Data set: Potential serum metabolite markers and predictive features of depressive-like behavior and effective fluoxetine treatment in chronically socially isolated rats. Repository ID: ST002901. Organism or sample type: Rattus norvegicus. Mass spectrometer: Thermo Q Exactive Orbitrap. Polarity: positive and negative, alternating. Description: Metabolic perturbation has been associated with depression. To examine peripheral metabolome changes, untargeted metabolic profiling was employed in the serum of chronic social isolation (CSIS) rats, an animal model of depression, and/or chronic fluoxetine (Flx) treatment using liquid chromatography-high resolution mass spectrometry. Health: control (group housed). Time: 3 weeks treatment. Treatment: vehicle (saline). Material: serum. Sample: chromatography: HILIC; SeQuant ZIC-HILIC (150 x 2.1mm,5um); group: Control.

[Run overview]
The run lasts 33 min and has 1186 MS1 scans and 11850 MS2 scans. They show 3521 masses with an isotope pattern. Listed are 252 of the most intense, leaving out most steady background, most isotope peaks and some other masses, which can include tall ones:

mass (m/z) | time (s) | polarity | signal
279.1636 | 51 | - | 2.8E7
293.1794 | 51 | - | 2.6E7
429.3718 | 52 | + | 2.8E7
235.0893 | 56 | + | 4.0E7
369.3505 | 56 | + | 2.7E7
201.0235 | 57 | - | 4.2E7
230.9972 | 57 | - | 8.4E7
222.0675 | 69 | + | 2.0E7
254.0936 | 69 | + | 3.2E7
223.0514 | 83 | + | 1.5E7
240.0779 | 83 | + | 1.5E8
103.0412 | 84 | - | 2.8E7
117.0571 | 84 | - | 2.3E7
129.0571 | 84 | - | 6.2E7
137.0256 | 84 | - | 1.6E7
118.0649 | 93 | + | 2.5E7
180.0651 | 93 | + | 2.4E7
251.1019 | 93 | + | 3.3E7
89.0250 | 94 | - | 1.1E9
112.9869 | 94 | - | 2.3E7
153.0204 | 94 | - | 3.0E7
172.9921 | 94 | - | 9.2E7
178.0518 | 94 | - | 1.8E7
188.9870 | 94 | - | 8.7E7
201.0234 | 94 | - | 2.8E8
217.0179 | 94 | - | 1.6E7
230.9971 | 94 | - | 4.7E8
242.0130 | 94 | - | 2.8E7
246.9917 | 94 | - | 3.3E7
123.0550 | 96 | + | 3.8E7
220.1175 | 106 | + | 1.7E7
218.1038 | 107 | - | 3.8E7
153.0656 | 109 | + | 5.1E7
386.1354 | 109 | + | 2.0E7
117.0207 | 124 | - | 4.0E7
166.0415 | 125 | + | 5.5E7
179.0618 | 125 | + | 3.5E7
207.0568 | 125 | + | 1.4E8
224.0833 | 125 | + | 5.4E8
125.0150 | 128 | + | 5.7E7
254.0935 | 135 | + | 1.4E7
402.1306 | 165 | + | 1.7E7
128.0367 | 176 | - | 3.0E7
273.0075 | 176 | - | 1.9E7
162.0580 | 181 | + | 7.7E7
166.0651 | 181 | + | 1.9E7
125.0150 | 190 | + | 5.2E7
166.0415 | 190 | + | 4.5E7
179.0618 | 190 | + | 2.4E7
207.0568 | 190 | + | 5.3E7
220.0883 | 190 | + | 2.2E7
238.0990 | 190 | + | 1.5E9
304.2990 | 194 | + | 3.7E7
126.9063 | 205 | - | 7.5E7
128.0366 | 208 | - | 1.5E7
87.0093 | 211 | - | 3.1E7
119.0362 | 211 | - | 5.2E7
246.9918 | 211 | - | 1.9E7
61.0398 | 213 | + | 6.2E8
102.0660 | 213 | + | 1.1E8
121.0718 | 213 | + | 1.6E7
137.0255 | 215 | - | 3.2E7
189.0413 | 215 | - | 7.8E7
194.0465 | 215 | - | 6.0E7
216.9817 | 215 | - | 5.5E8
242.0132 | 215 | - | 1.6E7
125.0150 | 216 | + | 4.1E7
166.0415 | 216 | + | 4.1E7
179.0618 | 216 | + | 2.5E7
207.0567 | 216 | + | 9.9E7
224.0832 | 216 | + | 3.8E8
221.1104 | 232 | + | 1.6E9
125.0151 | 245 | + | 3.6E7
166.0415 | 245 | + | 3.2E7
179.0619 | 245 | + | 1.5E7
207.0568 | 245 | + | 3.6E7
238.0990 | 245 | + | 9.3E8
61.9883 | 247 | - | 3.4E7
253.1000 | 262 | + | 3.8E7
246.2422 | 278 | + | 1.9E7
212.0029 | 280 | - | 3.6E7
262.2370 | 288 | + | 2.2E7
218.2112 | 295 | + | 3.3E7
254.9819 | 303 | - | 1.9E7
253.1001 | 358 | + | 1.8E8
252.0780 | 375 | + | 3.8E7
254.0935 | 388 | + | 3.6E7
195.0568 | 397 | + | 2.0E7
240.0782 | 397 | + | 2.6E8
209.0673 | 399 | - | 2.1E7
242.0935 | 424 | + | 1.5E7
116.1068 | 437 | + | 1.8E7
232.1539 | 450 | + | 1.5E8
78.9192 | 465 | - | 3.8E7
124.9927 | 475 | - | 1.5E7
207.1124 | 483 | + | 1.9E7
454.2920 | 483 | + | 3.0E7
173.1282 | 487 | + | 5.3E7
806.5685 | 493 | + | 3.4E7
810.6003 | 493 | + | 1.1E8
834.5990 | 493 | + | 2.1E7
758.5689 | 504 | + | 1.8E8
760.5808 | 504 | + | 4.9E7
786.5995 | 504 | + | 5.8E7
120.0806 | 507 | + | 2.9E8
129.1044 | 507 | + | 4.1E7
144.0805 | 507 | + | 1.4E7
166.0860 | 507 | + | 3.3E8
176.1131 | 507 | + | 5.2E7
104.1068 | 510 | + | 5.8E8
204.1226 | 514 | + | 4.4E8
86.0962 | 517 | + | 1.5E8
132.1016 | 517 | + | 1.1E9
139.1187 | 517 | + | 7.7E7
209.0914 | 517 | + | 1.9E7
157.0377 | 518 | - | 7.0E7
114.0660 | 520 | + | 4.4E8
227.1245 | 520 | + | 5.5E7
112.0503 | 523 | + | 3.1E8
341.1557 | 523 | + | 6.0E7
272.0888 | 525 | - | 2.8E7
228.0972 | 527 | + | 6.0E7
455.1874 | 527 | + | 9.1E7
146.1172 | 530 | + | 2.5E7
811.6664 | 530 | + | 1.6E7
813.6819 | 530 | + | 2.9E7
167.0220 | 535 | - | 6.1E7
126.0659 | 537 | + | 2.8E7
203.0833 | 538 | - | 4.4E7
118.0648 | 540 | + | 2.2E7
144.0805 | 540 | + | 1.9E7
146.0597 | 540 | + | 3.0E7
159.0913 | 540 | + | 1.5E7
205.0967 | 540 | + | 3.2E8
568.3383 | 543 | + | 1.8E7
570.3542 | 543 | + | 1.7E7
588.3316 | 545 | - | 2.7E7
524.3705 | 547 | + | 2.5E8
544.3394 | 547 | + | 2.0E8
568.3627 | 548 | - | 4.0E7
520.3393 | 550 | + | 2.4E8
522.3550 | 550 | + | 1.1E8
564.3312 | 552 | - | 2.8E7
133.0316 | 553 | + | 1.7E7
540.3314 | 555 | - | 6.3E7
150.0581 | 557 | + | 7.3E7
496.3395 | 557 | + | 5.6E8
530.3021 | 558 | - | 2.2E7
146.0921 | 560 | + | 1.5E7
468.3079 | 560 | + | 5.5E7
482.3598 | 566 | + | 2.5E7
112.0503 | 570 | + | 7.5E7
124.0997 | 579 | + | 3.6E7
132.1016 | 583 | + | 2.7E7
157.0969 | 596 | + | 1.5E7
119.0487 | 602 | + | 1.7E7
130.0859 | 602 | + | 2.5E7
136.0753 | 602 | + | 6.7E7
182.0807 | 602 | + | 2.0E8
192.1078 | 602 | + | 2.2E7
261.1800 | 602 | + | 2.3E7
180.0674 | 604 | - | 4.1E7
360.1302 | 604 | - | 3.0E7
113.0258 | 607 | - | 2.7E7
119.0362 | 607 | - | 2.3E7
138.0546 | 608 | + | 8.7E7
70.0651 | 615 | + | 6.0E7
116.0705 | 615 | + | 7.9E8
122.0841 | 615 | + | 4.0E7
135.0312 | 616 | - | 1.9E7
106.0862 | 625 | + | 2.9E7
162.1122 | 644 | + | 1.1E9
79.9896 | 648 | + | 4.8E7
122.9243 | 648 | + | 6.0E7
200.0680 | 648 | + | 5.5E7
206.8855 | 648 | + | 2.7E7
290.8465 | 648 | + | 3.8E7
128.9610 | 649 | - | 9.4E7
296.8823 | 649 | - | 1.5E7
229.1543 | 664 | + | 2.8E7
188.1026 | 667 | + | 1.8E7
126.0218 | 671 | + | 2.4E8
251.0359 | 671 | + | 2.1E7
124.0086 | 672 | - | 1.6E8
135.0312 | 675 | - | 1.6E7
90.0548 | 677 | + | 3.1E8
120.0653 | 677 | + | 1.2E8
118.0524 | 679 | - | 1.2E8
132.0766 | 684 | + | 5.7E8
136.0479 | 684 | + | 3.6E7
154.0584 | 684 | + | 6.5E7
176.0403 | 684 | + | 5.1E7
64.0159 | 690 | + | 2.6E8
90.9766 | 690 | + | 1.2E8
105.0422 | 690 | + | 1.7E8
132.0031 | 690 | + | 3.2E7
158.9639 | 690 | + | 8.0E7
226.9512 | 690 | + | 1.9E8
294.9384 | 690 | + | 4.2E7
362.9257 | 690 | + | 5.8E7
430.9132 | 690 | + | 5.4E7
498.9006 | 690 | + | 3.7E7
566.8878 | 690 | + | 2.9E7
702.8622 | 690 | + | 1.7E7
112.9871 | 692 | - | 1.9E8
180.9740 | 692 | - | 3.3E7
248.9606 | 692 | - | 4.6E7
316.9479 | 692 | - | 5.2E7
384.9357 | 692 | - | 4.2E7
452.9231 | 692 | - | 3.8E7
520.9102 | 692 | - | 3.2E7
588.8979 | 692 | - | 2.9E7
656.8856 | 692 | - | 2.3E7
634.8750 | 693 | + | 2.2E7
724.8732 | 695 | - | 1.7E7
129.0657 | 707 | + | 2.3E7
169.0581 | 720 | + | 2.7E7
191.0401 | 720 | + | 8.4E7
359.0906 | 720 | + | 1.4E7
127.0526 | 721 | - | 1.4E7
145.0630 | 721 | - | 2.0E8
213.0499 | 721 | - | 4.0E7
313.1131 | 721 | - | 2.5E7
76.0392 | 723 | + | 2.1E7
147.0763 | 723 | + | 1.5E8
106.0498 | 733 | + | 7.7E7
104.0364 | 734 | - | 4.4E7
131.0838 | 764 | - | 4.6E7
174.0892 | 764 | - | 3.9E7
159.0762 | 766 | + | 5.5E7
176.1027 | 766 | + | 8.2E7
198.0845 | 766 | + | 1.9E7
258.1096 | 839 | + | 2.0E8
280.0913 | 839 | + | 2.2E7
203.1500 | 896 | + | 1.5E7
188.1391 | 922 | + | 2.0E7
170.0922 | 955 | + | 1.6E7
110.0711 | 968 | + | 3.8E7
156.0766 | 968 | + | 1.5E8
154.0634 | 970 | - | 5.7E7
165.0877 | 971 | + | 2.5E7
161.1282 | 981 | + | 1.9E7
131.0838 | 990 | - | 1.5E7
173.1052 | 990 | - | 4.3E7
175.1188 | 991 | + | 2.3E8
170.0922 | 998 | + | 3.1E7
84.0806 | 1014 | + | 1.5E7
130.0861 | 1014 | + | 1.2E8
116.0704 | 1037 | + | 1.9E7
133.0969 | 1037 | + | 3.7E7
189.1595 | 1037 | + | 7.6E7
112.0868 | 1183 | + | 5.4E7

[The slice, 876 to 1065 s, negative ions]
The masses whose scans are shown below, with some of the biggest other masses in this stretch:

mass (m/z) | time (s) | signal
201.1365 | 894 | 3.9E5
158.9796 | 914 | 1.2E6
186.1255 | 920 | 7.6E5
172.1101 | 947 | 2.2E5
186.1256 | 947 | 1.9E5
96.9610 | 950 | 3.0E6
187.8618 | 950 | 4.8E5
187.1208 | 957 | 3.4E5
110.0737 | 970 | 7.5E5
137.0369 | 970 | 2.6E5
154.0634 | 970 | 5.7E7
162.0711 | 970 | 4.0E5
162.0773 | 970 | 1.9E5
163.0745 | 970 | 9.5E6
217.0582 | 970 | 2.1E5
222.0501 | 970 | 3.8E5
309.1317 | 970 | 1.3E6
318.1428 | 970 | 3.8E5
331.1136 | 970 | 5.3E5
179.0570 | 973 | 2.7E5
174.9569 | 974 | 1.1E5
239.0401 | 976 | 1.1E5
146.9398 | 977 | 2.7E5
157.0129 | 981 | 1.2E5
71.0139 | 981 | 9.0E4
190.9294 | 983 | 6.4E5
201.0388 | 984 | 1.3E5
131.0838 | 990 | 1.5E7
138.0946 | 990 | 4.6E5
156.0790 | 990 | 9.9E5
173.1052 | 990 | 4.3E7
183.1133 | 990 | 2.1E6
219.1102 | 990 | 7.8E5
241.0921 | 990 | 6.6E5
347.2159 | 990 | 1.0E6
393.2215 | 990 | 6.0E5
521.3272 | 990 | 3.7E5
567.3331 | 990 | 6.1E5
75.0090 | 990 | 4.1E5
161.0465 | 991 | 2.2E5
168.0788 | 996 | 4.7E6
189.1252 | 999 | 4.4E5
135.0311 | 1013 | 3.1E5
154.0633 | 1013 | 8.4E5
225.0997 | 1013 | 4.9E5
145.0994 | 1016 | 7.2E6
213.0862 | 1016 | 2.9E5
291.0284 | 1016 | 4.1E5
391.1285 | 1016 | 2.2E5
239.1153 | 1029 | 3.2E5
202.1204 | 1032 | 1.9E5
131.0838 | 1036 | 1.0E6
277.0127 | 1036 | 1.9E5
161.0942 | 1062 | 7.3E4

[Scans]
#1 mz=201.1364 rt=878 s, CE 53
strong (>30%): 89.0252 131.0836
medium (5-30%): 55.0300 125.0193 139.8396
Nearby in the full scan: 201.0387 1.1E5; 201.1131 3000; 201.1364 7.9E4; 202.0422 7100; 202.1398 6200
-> Ion formula C8H17N4O2-; adduct and structure open. Some main peaks are unassigned, so the spectrum may be mixed. The spectrum may be mixed.

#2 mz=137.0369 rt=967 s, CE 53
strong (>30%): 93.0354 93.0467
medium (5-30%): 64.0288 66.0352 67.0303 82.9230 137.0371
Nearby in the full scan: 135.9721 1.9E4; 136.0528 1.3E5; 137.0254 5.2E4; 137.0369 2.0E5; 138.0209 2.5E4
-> Best ion formula, uncertain: C6H5N2O2-.
Annotated peaks:
  66.0352 C4H4N- (C2HNO2 lost)
  67.0303 C3H3N2- (C3H2O2 lost)
  93.0467 C5H5N2- (CO2 lost)
  137.0371 C6H5N2O2- (precursor)

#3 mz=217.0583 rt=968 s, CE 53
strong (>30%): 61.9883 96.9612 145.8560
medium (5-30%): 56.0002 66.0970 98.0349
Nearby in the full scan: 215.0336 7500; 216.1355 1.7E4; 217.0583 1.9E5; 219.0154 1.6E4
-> Best ion formula, uncertain: C7H13N4S2-. Some main peaks are unassigned, so the spectrum may be mixed.

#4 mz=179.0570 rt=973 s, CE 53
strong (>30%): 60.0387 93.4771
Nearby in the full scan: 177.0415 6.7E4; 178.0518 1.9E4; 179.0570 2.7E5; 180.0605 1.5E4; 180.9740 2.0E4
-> Best ion formula, uncertain: C7H7N4O2-. A better scan would help confirm this. Some main peaks are unassigned, so the spectrum may be mixed.

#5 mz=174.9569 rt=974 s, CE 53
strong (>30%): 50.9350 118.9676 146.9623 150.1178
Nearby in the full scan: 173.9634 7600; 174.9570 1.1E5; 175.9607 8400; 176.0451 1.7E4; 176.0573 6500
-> Likely inorganic or metal-containing ion.

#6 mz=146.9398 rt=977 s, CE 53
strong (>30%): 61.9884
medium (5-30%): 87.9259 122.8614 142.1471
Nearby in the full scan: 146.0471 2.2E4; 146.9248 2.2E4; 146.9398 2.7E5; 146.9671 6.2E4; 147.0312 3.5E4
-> Likely inorganic or metal-containing ion. A better scan would help confirm this.

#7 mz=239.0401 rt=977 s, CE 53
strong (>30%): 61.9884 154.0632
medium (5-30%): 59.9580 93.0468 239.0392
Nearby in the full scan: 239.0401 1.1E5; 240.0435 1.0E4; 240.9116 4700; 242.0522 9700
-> Best ion formula, uncertain: C7H12N4NaS2-. This ion alone may not settle the call. Some main peaks are unassigned, so the spectrum may be mixed.

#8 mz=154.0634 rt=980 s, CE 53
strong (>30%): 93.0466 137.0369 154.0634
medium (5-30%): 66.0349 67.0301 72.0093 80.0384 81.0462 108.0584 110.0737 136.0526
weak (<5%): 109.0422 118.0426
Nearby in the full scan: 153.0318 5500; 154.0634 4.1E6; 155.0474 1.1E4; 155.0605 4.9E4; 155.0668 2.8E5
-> Losses from the precursor: NH3 to 137.0369, CO2 to 110.0737. No formula scored well. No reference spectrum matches.

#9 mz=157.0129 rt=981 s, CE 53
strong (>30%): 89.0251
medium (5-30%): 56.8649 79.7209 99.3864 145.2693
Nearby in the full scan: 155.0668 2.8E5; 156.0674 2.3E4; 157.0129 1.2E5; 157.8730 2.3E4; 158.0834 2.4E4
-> Best ion formula, uncertain: C5H2N4NaO-. This ion alone may not settle the call. Some main peaks are unassigned, so the spectrum may be mixed.

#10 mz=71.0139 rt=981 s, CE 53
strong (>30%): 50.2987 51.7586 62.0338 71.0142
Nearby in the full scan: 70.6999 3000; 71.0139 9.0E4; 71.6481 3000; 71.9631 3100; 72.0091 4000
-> Ion formula C3H3O2-; adduct and structure open. Possibly formed in the source.

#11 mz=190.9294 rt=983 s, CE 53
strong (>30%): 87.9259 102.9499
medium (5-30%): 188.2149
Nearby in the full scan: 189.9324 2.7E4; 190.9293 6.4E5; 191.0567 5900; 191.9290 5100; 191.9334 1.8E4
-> Likely inorganic or metal-containing ion. A better scan would help confirm this.

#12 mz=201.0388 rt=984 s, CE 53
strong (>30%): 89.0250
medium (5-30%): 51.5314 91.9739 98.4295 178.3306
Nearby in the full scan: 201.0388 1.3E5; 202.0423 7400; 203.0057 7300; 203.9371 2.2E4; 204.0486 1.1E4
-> Ion C7H6N4NaO2-, likely [M+Na-2H]- of C7H8N4O2; structure open. This ion alone may not settle the call.

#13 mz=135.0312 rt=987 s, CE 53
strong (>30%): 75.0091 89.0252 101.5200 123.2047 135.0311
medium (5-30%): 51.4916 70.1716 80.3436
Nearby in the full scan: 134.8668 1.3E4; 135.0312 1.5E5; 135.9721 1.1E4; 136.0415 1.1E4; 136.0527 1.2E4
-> Best ion formula, uncertain: C5H3N4O-. A better scan would help confirm this. Some main peaks are unassigned, so the spectrum may be mixed.

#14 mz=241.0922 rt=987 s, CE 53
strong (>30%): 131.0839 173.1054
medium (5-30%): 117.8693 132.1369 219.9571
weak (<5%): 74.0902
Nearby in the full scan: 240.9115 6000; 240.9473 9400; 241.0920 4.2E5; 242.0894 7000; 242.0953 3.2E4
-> Best ion formula, uncertain: C7H14N4NaO4-. This ion alone may not settle the call.
Annotated peaks:
  131.0839 C5H11N2O2-
  173.1054 C6H13N4O2- (CHNaO2 lost)

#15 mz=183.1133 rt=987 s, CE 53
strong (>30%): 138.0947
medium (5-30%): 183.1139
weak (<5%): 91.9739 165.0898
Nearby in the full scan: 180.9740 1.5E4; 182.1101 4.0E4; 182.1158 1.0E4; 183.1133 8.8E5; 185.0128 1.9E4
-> Best ion formula, uncertain: C9H15N2O2-. A better scan would help confirm this. Some main peaks are unassigned, so the spectrum may be mixed.

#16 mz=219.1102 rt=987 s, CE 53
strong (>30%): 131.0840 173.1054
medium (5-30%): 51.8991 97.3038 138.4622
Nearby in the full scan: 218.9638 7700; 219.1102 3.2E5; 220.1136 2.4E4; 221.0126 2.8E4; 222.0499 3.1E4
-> Best ion formula, uncertain: C7H15N4O4-.
Annotated peaks:
  131.0840 C5H11N2O2- (C2H4N2O2 lost)
  173.1054 C6H13N4O2- (CH2O2 lost)

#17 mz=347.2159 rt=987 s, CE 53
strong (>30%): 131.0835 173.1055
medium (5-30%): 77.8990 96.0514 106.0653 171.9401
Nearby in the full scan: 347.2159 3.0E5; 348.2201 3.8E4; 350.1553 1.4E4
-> Comes out with scan 16, and the two masses fit one molecule, C6H14N4O2, as [M+HCOO]- there and [2M-H]- here. So this ion is probably C12H27N8O4-.
Annotated peaks:
  131.0835 C5H11N2O2-
  173.1055 C6H13N4O2-

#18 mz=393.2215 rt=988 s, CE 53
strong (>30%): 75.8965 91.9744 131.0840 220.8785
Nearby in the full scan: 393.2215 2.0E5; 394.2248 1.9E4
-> Best ion formula, uncertain: C13H29N8O6-. This ion alone may not settle the call.

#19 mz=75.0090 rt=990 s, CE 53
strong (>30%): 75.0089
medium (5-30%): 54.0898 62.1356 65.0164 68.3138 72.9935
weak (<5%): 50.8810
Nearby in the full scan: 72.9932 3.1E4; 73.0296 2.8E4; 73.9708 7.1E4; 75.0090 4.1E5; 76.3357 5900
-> Ion C2H3O3-, likely [M-H]- of C2H4O3; structure open.

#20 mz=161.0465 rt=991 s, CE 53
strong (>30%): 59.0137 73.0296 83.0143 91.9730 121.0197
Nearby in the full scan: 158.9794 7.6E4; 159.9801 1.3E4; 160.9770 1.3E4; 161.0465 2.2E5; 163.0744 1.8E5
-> Best ion formula, uncertain: C7H5N4O-. This ion alone may not settle the call.

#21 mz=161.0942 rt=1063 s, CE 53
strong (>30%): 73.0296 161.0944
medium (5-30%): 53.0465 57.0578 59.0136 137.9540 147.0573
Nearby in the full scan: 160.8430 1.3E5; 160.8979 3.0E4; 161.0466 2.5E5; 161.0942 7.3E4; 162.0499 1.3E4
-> No formula scored well. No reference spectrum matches. The spectrum may be mixed.

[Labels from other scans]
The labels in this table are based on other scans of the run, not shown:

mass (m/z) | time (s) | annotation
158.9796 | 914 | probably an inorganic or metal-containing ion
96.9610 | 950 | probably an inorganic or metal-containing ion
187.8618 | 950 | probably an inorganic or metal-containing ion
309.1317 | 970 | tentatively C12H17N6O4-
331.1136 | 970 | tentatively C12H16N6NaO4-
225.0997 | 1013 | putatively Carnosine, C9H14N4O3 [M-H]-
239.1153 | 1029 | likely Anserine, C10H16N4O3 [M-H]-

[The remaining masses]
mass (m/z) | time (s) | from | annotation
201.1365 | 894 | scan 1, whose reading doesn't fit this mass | unassigned
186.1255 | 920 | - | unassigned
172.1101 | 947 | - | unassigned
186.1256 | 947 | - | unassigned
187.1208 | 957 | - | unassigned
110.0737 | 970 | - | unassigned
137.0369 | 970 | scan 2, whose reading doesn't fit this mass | unassigned
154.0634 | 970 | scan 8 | unassigned
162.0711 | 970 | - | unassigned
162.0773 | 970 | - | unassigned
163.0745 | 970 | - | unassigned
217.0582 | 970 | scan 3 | tentatively C7H13N4S2- (the spectrum may be mixed)
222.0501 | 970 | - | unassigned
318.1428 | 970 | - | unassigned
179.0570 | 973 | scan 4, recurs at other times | tentatively C7H7N4O2- (the spectrum may be mixed) (perhaps background, or a peak's tail)
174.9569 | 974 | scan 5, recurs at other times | probably an inorganic or metal-containing ion (perhaps background, or a peak's tail)
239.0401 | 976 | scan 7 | tentatively C7H12N4NaS2- (the spectrum may be mixed)
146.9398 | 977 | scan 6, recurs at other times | probably an inorganic or metal-containing ion (perhaps background, or a peak's tail)
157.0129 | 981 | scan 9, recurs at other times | tentatively C5H2N4NaO- (the spectrum may be mixed) (perhaps background, or a peak's tail)
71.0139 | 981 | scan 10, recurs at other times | probably C3H3O2- (perhaps background, or a peak's tail)
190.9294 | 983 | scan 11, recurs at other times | probably an inorganic or metal-containing ion (perhaps background, or a peak's tail)
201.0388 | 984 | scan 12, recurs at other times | probably C7H8N4O2 [M+Na-2H]- (perhaps background, or a peak's tail)
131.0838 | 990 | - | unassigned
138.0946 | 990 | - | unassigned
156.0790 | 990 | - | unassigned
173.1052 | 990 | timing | probably [M-H]- of the molecule that gives 219.1102 (tentatively C6H14N4O2)
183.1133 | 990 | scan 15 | tentatively C9H15N2O2- (the spectrum may be mixed)
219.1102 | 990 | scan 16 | tentatively C7H15N4O4-, which with 173.1052, 241.0921 and 347.2159 fits [M+HCOO]- of C6H14N4O2
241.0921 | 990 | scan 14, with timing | probably [M-H+HCOONa]- of the molecule that gives 219.1102 (tentatively C6H14N4O2)
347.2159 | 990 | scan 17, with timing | probably [2M-H]- of the molecule that gives 219.1102 (tentatively C6H14N4O2)
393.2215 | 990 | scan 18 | tentatively C13H29N8O6-
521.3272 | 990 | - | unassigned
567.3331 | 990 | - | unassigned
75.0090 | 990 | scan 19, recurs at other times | probably C2H4O3 [M-H]- (perhaps background, or a peak's tail)
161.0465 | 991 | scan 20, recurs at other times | tentatively C7H5N4O- (perhaps background, or a peak's tail)
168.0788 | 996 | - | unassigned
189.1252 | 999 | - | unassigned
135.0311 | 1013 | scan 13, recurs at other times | tentatively C5H3N4O- (the spectrum may be mixed) (perhaps background, or a peak's tail)
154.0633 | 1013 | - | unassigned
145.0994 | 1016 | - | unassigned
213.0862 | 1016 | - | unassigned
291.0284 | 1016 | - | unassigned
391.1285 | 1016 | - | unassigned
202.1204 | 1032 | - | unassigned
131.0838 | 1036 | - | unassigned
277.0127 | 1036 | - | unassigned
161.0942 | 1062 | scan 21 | unassigned

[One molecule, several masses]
- At 990 s, 4 masses probably come from one molecule, C6H14N4O2: 219.1102 [M+HCOO]-, 173.1052 [M-H]-, 241.0921 [M-H+HCOONa]- and 347.2159 [2M-H]-.